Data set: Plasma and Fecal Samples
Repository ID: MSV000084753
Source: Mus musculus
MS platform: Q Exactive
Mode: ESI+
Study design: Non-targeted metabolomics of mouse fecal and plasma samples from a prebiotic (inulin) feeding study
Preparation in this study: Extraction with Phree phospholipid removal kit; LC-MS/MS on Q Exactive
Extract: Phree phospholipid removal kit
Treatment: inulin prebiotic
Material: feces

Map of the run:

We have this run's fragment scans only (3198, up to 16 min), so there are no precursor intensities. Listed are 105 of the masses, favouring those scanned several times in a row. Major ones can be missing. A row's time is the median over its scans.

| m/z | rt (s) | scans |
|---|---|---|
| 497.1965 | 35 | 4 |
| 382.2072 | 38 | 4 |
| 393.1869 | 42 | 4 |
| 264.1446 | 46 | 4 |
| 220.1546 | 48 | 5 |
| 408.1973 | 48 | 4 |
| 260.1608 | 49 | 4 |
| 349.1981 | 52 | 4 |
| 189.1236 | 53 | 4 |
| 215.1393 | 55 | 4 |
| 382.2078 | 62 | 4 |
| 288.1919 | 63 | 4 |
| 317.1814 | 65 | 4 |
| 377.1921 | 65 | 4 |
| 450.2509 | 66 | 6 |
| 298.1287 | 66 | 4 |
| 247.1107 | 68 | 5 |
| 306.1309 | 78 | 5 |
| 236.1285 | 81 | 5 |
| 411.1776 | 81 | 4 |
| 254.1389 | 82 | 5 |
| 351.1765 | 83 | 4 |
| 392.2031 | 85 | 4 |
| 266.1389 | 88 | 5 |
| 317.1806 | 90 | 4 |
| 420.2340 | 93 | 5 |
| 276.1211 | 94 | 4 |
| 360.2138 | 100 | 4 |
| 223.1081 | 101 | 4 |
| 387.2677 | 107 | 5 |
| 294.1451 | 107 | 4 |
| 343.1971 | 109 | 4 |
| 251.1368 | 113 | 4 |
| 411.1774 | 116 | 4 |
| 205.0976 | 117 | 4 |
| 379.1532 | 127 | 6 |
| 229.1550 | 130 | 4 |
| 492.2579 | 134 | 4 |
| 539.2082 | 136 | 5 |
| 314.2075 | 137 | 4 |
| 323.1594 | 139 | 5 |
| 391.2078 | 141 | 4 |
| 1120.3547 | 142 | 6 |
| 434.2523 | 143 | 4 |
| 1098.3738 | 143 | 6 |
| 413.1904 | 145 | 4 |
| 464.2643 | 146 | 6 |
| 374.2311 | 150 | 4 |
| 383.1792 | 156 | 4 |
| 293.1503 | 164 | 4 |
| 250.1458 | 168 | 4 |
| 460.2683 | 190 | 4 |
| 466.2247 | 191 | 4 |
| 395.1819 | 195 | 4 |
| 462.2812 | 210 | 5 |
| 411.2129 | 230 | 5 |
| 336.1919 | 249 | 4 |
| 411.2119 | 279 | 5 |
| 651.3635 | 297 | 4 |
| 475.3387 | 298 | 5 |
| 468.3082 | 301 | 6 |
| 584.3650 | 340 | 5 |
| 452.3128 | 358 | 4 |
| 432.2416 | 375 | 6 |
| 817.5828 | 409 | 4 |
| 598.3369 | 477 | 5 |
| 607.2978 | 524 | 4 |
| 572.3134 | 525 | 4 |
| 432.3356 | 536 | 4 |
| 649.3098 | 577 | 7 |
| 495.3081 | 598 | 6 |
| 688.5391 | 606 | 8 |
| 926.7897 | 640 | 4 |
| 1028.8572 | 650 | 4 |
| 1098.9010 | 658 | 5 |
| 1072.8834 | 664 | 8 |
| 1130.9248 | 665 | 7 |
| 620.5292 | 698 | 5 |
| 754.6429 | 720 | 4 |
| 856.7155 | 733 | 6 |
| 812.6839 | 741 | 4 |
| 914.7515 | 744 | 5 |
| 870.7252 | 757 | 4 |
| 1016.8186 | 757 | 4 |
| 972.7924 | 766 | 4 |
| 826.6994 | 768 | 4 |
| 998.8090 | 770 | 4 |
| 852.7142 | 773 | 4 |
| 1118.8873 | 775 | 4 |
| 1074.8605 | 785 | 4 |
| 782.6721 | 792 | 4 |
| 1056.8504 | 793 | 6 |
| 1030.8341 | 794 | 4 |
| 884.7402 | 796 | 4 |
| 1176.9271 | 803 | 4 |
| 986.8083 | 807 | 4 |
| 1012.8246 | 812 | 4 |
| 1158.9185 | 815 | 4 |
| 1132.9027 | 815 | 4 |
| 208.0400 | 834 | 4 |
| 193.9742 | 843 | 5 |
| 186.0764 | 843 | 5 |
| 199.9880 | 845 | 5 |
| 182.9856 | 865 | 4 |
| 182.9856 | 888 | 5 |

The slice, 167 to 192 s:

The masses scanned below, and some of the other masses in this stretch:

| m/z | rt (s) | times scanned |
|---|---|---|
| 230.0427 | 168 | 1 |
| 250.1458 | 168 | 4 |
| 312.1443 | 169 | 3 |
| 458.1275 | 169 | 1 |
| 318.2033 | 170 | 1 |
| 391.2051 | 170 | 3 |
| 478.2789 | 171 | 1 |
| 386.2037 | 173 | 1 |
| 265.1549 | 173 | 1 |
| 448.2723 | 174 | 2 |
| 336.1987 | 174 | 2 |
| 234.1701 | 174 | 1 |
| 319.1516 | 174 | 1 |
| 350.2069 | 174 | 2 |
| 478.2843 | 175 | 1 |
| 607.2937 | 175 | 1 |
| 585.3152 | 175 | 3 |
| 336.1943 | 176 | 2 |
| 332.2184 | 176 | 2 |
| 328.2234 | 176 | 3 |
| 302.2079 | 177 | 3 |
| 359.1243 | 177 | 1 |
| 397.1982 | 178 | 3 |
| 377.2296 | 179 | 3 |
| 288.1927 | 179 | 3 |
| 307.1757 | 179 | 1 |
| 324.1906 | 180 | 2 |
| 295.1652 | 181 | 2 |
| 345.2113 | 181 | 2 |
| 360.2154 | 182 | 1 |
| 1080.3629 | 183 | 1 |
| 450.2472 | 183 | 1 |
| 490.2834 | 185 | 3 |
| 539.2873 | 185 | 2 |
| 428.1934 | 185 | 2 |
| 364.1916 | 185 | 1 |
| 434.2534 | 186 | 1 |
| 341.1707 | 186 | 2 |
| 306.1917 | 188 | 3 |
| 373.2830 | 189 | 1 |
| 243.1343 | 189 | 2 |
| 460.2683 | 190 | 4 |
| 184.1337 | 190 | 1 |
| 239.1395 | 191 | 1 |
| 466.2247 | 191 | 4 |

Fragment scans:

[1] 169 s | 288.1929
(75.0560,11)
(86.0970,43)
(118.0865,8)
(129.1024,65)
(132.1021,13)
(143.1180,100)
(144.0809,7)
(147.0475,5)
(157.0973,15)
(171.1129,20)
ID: Ion C13H26N3O4+, likely [M+H]+ of C13H25N3O4; structure open.
Structure candidates for C13H25N3O4 [M+H]+, most likely first: Gly-Val-Leu, CC(C)CC(NC(=O)C(NC(=O)CN)C(C)C)C(=O)O: 0.16; Gly-Leu-Val, CC(C)CC(NC(=O)CN)C(=O)NC(C(=O)O)C(C)C: 0.11; Gly-Val-Ile, CCC(C)C(NC(=O)C(NC(=O)CN)C(C)C)C(=O)O: 0.09; Gly-Ile-Val, CCC(C)C(NC(=O)CN)C(=O)NC(C(=O)O)C(C)C: 0.07; not listed: 0.57
Assigned peaks: 171.1129: C8H15N2O2+; 157.0973: C7H13N2O2+; 144.0809: C10H10N+; 143.1180: C7H15N2O+; 132.1021: C6H14NO2+; 129.1024: C6H13N2O+; 118.0865: C5H12NO2+; 86.0970: C5H12N+; 75.0560: C2H7N2O+

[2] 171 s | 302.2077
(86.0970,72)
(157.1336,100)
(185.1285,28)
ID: Tentatively Ala-Ile-Val, CCC(C)C(NC(=O)C(C)N)C(=O)NC(C(=O)O)C(C)C or a related isomer (C14H27N3O4, [M+H]+).
Assigned peaks: 185.1285: C9H17N2O2+; 157.1336: C8H17N2O+; 86.0970: C5H12N+

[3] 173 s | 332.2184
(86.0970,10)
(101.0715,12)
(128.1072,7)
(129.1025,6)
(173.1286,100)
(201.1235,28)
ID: Ion C15H30N3O5+, likely [M+H]+ of C15H29N3O5; structure open.
Structure candidates for C15H29N3O5 [M+H]+, most likely first: Thr-Val-Leu, CC(C)CC(NC(=O)C(NC(=O)C(N)C(C)O)C(C)C)C(=O)O: 0.21; Thr-Val-Ile, CCC(C)C(NC(=O)C(NC(=O)C(N)C(C)O)C(C)C)C(=O)O: 0.09; not listed: 0.70
Assigned peaks: 201.1235: C9H17N2O3+; 173.1286: C8H17N2O2+; 129.1025: C6H13N2O+; 128.1072: C7H14NO+; 101.0715: C4H9N2O+; 86.0970: C5H12N+

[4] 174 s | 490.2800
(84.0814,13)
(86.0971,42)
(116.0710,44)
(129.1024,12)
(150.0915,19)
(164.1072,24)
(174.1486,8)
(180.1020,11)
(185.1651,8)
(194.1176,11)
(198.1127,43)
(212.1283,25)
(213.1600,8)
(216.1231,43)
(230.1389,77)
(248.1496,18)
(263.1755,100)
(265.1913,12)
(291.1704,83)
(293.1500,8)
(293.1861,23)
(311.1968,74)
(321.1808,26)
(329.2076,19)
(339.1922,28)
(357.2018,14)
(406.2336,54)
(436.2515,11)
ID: Fragments with one fitting formula: 164.1072 C10H14NO+, 150.0915 C9H12NO+, 129.1024 C6H13N2O+, 116.0710 C5H10NO2+, 86.0971 C5H12N+, 84.0814 C5H10N+.

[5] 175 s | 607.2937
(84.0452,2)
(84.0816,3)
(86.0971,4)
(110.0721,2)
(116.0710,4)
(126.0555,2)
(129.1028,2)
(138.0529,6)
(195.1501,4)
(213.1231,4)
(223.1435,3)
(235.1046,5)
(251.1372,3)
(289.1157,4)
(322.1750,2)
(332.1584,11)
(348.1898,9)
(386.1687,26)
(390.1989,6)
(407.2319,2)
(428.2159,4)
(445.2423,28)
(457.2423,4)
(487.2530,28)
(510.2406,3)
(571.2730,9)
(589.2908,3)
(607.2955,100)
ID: Tentative composition C27H44N4NaO10+.
Structure candidates for C27H44N4O10 [M+Na]+, most likely first: CC(C)CC(NCC(=O)C(O)C(O)C(O)CO)C(=O)N1CCCC1C(=O)N1CCCC1C(=O)N1CCCC1C(=O)O (in silico): 0.10; not listed: 0.90
Assigned peaks: 607.2955: C27H44N4NaO10+ precursor; 428.2159: C21H31N3NaO5+; 407.2319: C23H32N2NaO3+; 386.1687: C18H25N3NaO5+; 348.1898: C16H27N3NaO4+; 332.1584: C15H23N3NaO4+; 322.1750: C14H25N3NaO4+; 251.1372: C11H20N2NaO3+; 235.1046: C7H15N4O5+; 223.1435: C12H19N2O2+; 213.1231: C10H17N2O3+; 195.1501: C11H19N2O+; 138.0529: C5H9NNaO2+; 129.1028: C6H13N2O+; 126.0555: C6H8NO2+; 116.0710: C5H10NO2+; 110.0721: C5H8N3+; 86.0971: C5H12N+; 84.0816: C5H10N+; 84.0452: C4H6NO+

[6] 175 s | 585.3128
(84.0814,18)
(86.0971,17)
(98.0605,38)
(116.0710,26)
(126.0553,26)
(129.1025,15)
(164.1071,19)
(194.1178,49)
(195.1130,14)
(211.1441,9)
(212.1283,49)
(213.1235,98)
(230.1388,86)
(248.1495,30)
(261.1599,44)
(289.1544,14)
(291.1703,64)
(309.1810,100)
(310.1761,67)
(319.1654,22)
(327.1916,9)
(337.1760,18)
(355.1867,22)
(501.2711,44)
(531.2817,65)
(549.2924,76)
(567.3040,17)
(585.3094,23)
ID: Ion C27H45N4O10+, likely [M+H]+ of C27H44N4O10; structure open.
Structure candidates for C27H44N4O10 [M+H]+, most likely first: CC(C)CC(NCC(=O)C(O)C(O)C(O)CO)C(=O)N1CCCC1C(=O)N1CCCC1C(=O)N1CCCC1C(=O)O (in silico): 0.11; CCC(C)C(NCC(=O)C(O)C(O)C(O)CO)C(=O)N1CCCC1C(=O)N1CCCC1C(=O)N1CCCC1C(=O)O (in silico): 0.03; not listed: 0.86
Assigned peaks: 585.3094: C27H45N4O10+ precursor; 567.3040: C27H43N4O9+; 549.2924: C27H41N4O8+; 531.2817: C27H39N4O7+; 355.1867: C17H27N2O6+; 337.1760: C17H25N2O5+; 327.1916: C16H27N2O5+; 319.1654: C17H23N2O4+; 310.1761: C15H24N3O4+; 309.1810: C16H25N2O4+; 291.1703: C16H23N2O3+; 289.1544: C16H21N2O3+; 261.1599: C15H21N2O2+; 248.1495: C11H22NO5+; 230.1388: C11H20NO4+; 213.1235: C10H17N2O3+; 212.1283: C11H18NO3+; 211.1441: C11H19N2O2+; 195.1130: C10H15N2O2+; 194.1178: C11H16NO2+; 164.1071: C10H14NO+; 129.1025: C6H13N2O+; 126.0553: C6H8NO2+; 116.0710: C5H10NO2+; 98.0605: C5H8NO+; 86.0971: C5H12N+; 84.0814: C5H10N+

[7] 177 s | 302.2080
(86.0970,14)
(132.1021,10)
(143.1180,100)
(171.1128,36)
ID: Ion C14H28N3O4+, likely [M+H]+ of C14H27N3O4; structure open.
Structure candidates for C14H27N3O4 [M+H]+, most likely first: Ala-Val-Leu, CC(C)CC(NC(=O)C(NC(=O)C(C)N)C(C)C)C(=O)O: 0.09; Ala-Val-Ile, CCC(C)C(NC(=O)C(NC(=O)C(C)N)C(C)C)C(=O)O: 0.06; not listed: 0.85
Assigned peaks: 171.1128: C8H15N2O2+; 143.1180: C7H15N2O+; 132.1021: C6H14NO2+; 86.0970: C5H12N+

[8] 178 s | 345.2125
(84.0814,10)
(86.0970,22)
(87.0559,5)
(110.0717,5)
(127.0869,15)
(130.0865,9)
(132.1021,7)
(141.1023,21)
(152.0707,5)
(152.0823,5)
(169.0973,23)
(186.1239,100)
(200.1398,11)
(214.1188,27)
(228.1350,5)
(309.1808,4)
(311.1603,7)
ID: Ion C15H29N4O5+, likely [M+H]+ of C15H28N4O5; structure open.
Assigned peaks: 228.1350: C10H18N3O3+; 214.1188: C9H16N3O3+; 200.1398: C9H18N3O2+; 186.1239: C8H16N3O2+; 169.0973: C8H13N2O2+; 152.0823: C7H10N3O+; 152.0707: C8H10NO2+; 141.1023: C7H13N2O+; 132.1021: C6H14NO2+; 130.0865: C6H12NO2+; 127.0869: C6H11N2O+; 110.0717: C5H8N3+; 87.0559: C3H7N2O+; 86.0970: C5H12N+; 84.0814: C5H10N+

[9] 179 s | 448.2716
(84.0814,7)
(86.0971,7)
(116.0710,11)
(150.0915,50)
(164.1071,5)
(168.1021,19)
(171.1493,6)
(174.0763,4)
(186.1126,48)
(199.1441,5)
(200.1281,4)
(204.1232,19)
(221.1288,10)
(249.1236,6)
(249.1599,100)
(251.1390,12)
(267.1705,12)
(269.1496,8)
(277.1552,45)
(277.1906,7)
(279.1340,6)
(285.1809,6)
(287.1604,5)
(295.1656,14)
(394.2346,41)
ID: Fragments with one fitting formula: 150.0915 C9H12NO+, 116.0710 C5H10NO2+, 86.0971 C5H12N+, 84.0814 C5H10N+.

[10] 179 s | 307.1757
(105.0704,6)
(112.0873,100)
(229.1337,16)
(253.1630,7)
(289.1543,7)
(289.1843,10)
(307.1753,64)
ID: Fragments with one fitting formula: 112.0873 C5H10N3+, 105.0704 C8H9+.

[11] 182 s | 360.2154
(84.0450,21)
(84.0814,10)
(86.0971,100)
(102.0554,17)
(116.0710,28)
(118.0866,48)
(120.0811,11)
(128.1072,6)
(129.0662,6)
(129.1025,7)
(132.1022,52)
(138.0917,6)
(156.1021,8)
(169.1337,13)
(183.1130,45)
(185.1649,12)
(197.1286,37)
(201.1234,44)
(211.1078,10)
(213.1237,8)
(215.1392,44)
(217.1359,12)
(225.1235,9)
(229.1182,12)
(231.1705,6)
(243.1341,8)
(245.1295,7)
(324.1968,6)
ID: Tentatively Glu-Val-Ile, CCC(C)C(NC(=O)C(NC(=O)C(N)CCC(=O)O)C(C)C)C(=O)O or a related isomer (C16H29N3O6, [M+H]+).
Structure candidates for C16H29N3O6 [M+H]+, most likely first: Glu-Val-Ile, CCC(C)C(NC(=O)C(NC(=O)C(N)CCC(=O)O)C(C)C)C(=O)O: 0.25; Glu-Val-Leu, CC(C)CC(NC(=O)C(NC(=O)C(N)CCC(=O)O)C(C)C)C(=O)O: 0.13; not listed: 0.62
Assigned peaks: 245.1295: C14H17N2O2+; 243.1341: C11H19N2O4+; 231.1705: C11H23N2O3+; 229.1182: C10H17N2O4+; 225.1235: C11H17N2O3+; 215.1392: C10H19N2O3+; 213.1237: C10H17N2O3+; 211.1078: C10H15N2O3+; 201.1234: C9H17N2O3+; 197.1286: C10H17N2O2+; 185.1649: C10H21N2O+; 183.1130: C9H15N2O2+; 169.1337: C9H17N2O+; 156.1021: C8H14NO2+; 138.0917: C8H12NO+; 132.1022: C6H14NO2+; 129.1025: C6H13N2O+; 129.0662: C5H9N2O2+; 128.1072: C7H14NO+; 120.0811: C8H10N+; 118.0866: C5H12NO2+; 116.0710: C5H10NO2+; 102.0554: C4H8NO2+; 86.0971: C5H12N+; 84.0814: C5H10N+; 84.0450: C4H6NO+

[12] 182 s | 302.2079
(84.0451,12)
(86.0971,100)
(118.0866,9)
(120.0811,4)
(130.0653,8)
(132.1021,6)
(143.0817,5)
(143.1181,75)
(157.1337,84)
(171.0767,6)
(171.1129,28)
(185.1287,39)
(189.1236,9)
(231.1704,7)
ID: Ion C14H28N3O4+, likely [M+H]+ of C14H27N3O4; structure open.
Structure candidates for C14H27N3O4 [M+H]+, most likely first: Ala-Val-Leu, CC(C)CC(NC(=O)C(NC(=O)C(C)N)C(C)C)C(=O)O: 0.09; Ala-Val-Ile, CCC(C)C(NC(=O)C(NC(=O)C(C)N)C(C)C)C(=O)O: 0.06; not listed: 0.85
Assigned peaks: 231.1704: C11H23N2O3+; 189.1236: C8H17N2O3+; 185.1287: C9H17N2O2+; 171.1129: C8H15N2O2+; 171.0767: C7H11N2O3+; 157.1337: C8H17N2O+; 143.1181: C7H15N2O+; 143.0817: C6H11N2O2+; 132.1021: C6H14NO2+; 130.0653: C9H8N+; 120.0811: C8H10N+; 118.0866: C5H12NO2+; 86.0971: C5H12N+; 84.0451: C4H6NO+

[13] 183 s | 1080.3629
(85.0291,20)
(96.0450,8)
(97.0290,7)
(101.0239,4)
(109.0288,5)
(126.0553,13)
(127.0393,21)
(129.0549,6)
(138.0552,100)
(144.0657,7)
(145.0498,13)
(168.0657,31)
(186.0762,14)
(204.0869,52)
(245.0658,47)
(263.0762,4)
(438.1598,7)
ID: Fragments with one fitting formula: 144.0657 C6H10NO3+, 138.0552 C7H8NO2+, 129.0549 C6H9O3+, 127.0393 C6H7O3+, 126.0553 C6H8NO2+, 109.0288 C6H5O2+, 97.0290 C5H5O2+, 96.0450 C5H6NO+, 85.0291 C4H5O2+.

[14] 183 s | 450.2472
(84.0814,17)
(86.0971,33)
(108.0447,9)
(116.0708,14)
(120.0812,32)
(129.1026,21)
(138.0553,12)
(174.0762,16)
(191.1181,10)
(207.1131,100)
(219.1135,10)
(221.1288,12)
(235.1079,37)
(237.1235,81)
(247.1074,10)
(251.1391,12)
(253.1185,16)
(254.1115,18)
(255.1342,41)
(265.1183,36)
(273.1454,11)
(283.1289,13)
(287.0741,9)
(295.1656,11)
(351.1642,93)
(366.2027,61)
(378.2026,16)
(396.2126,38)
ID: Fragments with one fitting formula: 138.0553 C7H8NO2+, 129.1026 C6H13N2O+, 120.0812 C8H10N+, 116.0708 C5H10NO2+, 108.0447 C6H6NO+, 86.0971 C5H12N+, 84.0814 C5H10N+.

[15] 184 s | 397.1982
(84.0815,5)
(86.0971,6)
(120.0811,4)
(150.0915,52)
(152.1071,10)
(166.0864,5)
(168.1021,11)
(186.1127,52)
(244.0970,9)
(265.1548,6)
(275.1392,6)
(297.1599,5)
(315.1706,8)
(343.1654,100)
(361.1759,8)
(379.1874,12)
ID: Ion C19H29N2O7+, likely [M+H]+ of C19H28N2O7; structure open. Class: Carboxylic acids and derivatives.
Assigned peaks: 379.1874: C19H27N2O6+; 361.1759: C19H25N2O5+; 343.1654: C19H23N2O4+; 315.1706: C18H23N2O3+; 297.1599: C18H21N2O2+; 275.1392: C15H19N2O3+; 265.1548: C14H21N2O3+; 186.1127: C9H16NO3+; 168.1021: C9H14NO2+; 166.0864: C9H12NO2+; 152.1071: C9H14NO+; 150.0915: C9H12NO+; 120.0811: C8H10N+; 86.0971: C5H12N+; 84.0815: C5H10N+

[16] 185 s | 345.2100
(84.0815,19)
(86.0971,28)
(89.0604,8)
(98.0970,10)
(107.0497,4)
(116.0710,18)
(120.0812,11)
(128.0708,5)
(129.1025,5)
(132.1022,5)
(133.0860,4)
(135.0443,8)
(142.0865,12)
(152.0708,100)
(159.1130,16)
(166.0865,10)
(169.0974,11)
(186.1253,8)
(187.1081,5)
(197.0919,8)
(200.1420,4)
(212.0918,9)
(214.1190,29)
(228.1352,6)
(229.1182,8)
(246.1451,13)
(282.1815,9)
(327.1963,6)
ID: Fragments with one fitting formula: 159.1130 C7H15N2O2+, 142.0865 C7H12NO2+, 132.1022 C6H14NO2+, 128.0708 C6H10NO2+, 120.0812 C8H10N+, 116.0710 C5H10NO2+, 98.0970 C6H12N+, 89.0604 C4H9O2+, 86.0971 C5H12N+, 84.0815 C5H10N+.

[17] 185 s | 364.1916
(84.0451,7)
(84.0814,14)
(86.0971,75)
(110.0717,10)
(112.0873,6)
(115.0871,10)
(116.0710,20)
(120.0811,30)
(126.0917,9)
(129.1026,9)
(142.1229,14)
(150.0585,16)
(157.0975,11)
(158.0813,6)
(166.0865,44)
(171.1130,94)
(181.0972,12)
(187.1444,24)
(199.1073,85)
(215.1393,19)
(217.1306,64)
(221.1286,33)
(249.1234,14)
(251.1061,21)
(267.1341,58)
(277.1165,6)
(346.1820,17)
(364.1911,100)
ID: Mass differences fit H2O to 346.1820. Fragments with one fitting formula: 157.0975 C7H13N2O2+, 142.1229 C8H16NO+, 129.1026 C6H13N2O+, 126.0917 C7H12NO+, 120.0811 C8H10N+, 116.0710 C5H10NO2+, 115.0871 C5H11N2O+, 112.0873 C5H10N3+, 110.0717 C5H8N3+, 86.0971 C5H12N+, 84.0814 C5H10N+, 84.0451 C4H6NO+. Formula candidates: C15H30N3O5S+ 0.28.

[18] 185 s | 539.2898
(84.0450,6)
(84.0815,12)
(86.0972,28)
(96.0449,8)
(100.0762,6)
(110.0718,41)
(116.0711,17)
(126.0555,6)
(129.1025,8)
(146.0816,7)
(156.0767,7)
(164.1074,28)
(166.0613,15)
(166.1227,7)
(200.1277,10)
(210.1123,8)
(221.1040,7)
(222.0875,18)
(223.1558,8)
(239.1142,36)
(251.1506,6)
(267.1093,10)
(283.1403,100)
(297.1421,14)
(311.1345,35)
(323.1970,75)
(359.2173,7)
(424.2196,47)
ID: Fragments with one fitting formula: 164.1074 C10H14NO+, 156.0767 C6H10N3O2+, 146.0816 C6H12NO3+, 129.1025 C6H13N2O+, 126.0555 C6H8NO2+, 116.0711 C5H10NO2+, 100.0762 C5H10NO+, 96.0449 C5H6NO+, 86.0972 C5H12N+, 84.0815 C5H10N+, 84.0450 C4H6NO+.

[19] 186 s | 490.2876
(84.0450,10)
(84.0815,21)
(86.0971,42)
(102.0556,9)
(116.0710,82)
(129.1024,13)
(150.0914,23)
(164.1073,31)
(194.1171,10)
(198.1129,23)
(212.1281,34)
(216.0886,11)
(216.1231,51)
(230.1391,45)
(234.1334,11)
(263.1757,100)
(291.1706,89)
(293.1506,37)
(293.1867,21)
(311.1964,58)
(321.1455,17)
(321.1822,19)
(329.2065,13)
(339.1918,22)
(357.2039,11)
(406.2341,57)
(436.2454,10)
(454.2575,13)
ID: Tentative composition C21H40N5O8+. The call may need more than this one scan.
Assigned peaks: 357.2039: C17H29N2O6+; 339.1918: C17H27N2O5+; 311.1964: C16H27N2O4+; 293.1867: C16H25N2O3+; 263.1757: C15H23N2O2+; 234.1334: C10H20NO5+; 230.1391: C11H20NO4+; 216.1231: C10H18NO4+; 216.0886: C10H10N5O+; 212.1281: C11H18NO3+; 198.1129: C10H16NO3+; 194.1171: C11H16NO2+; 164.1073: C10H14NO+; 150.0914: C9H12NO+; 129.1024: C6H13N2O+; 116.0710: C5H10NO2+; 102.0556: C4H8NO2+; 86.0971: C5H12N+; 84.0815: C5H10N+; 84.0450: C4H6NO+

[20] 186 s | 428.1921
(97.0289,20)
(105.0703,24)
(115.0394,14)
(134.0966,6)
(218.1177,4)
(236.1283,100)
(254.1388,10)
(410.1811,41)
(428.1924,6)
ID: Precursor ion composition C20H30NO9+; no structure assigned.
Assigned peaks: 428.1924: C20H30NO9+ precursor; 410.1811: C20H28NO8+; 254.1388: C13H20NO4+; 236.1283: C13H18NO3+; 218.1177: C13H16NO2+; 134.0966: C9H12N+; 115.0394: C5H7O3+; 105.0703: C8H9+; 97.0289: C5H5O2+

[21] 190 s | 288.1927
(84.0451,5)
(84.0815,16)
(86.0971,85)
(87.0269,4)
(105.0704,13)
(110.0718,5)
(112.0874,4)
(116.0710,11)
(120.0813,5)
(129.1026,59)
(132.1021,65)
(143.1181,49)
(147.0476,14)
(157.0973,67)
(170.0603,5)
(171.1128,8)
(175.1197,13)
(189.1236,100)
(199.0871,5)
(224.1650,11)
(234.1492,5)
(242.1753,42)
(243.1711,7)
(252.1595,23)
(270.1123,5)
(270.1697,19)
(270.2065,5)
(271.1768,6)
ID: Ion C13H26N3O4+, likely [M+H]+ of C13H25N3O4; structure open. Class: Polypeptides.
Structure candidates for C13H25N3O4 [M+H]+, most likely first: Val-Gly-Leu, CC(C)CC(NC(=O)CNC(=O)C(N)C(C)C)C(=O)O: 0.22; Val-Gly-Ile, CCC(C)C(NC(=O)CNC(=O)C(N)C(C)C)C(=O)O: 0.16; not listed: 0.62
Assigned peaks: 243.1711: C12H23N2O3+; 189.1236: C8H17N2O3+; 171.1128: C8H15N2O2+; 157.0973: C7H13N2O2+; 143.1181: C7H15N2O+; 132.1021: C6H14NO2+; 129.1026: C6H13N2O+; 120.0813: C8H10N+; 116.0710: C5H10NO2+; 112.0874: C5H10N3+; 110.0718: C5H8N3+; 105.0704: C8H9+; 86.0971: C5H12N+; 84.0815: C5H10N+; 84.0451: C4H6NO+

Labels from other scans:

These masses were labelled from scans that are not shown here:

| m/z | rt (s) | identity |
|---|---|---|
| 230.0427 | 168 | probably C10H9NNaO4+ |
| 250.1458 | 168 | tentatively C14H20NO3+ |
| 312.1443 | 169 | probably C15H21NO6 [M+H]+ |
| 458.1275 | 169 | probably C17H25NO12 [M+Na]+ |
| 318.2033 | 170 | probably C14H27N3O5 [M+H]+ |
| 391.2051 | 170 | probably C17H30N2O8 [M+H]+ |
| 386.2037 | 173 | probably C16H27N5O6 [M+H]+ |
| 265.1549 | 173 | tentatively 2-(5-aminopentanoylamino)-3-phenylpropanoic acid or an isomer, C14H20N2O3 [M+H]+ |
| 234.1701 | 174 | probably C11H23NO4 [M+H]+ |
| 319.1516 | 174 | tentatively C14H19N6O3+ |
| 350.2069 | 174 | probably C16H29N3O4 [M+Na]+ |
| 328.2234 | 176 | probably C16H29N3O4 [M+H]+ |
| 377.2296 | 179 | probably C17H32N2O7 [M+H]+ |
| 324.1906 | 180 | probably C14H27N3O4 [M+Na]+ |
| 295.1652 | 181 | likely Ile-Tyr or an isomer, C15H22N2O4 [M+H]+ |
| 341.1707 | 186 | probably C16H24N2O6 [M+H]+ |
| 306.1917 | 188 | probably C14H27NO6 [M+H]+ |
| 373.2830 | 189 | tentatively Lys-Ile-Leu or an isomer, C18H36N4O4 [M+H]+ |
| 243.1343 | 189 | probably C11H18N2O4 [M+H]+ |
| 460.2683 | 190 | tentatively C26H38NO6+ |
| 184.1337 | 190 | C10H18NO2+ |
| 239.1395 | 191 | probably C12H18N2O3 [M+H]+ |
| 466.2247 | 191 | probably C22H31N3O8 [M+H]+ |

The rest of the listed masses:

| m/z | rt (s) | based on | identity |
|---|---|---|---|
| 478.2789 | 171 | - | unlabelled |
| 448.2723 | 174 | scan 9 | unlabelled |
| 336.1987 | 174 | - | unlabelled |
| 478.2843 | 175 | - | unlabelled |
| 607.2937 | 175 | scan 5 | tentatively C27H44N4NaO10+ |
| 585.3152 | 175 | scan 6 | probably C27H44N4O10 [M+H]+ |
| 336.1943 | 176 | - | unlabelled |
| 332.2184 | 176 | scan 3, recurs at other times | probably C15H29N3O5 [M+H]+ (perhaps background, or a peak's tail) |
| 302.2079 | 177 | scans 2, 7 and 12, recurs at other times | tentatively Ala-Ile-Val or an isomer, C14H27N3O4 [M+H]+ (perhaps background, or a peak's tail) |
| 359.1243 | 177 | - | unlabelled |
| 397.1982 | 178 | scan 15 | probably C19H28N2O7 [M+H]+ |
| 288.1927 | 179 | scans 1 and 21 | probably C13H25N3O4 [M+H]+ |
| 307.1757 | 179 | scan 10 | unlabelled |
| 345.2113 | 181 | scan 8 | probably C15H28N4O5 [M+H]+ |
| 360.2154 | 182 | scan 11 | tentatively Glu-Val-Ile or an isomer, C16H29N3O6 [M+H]+ |
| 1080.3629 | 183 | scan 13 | unlabelled |
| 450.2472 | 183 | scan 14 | unlabelled |
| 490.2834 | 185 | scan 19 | tentatively C21H40N5O8+ |
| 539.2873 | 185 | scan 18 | unlabelled |
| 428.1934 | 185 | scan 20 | C20H30NO9+ |
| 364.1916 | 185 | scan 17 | unlabelled |
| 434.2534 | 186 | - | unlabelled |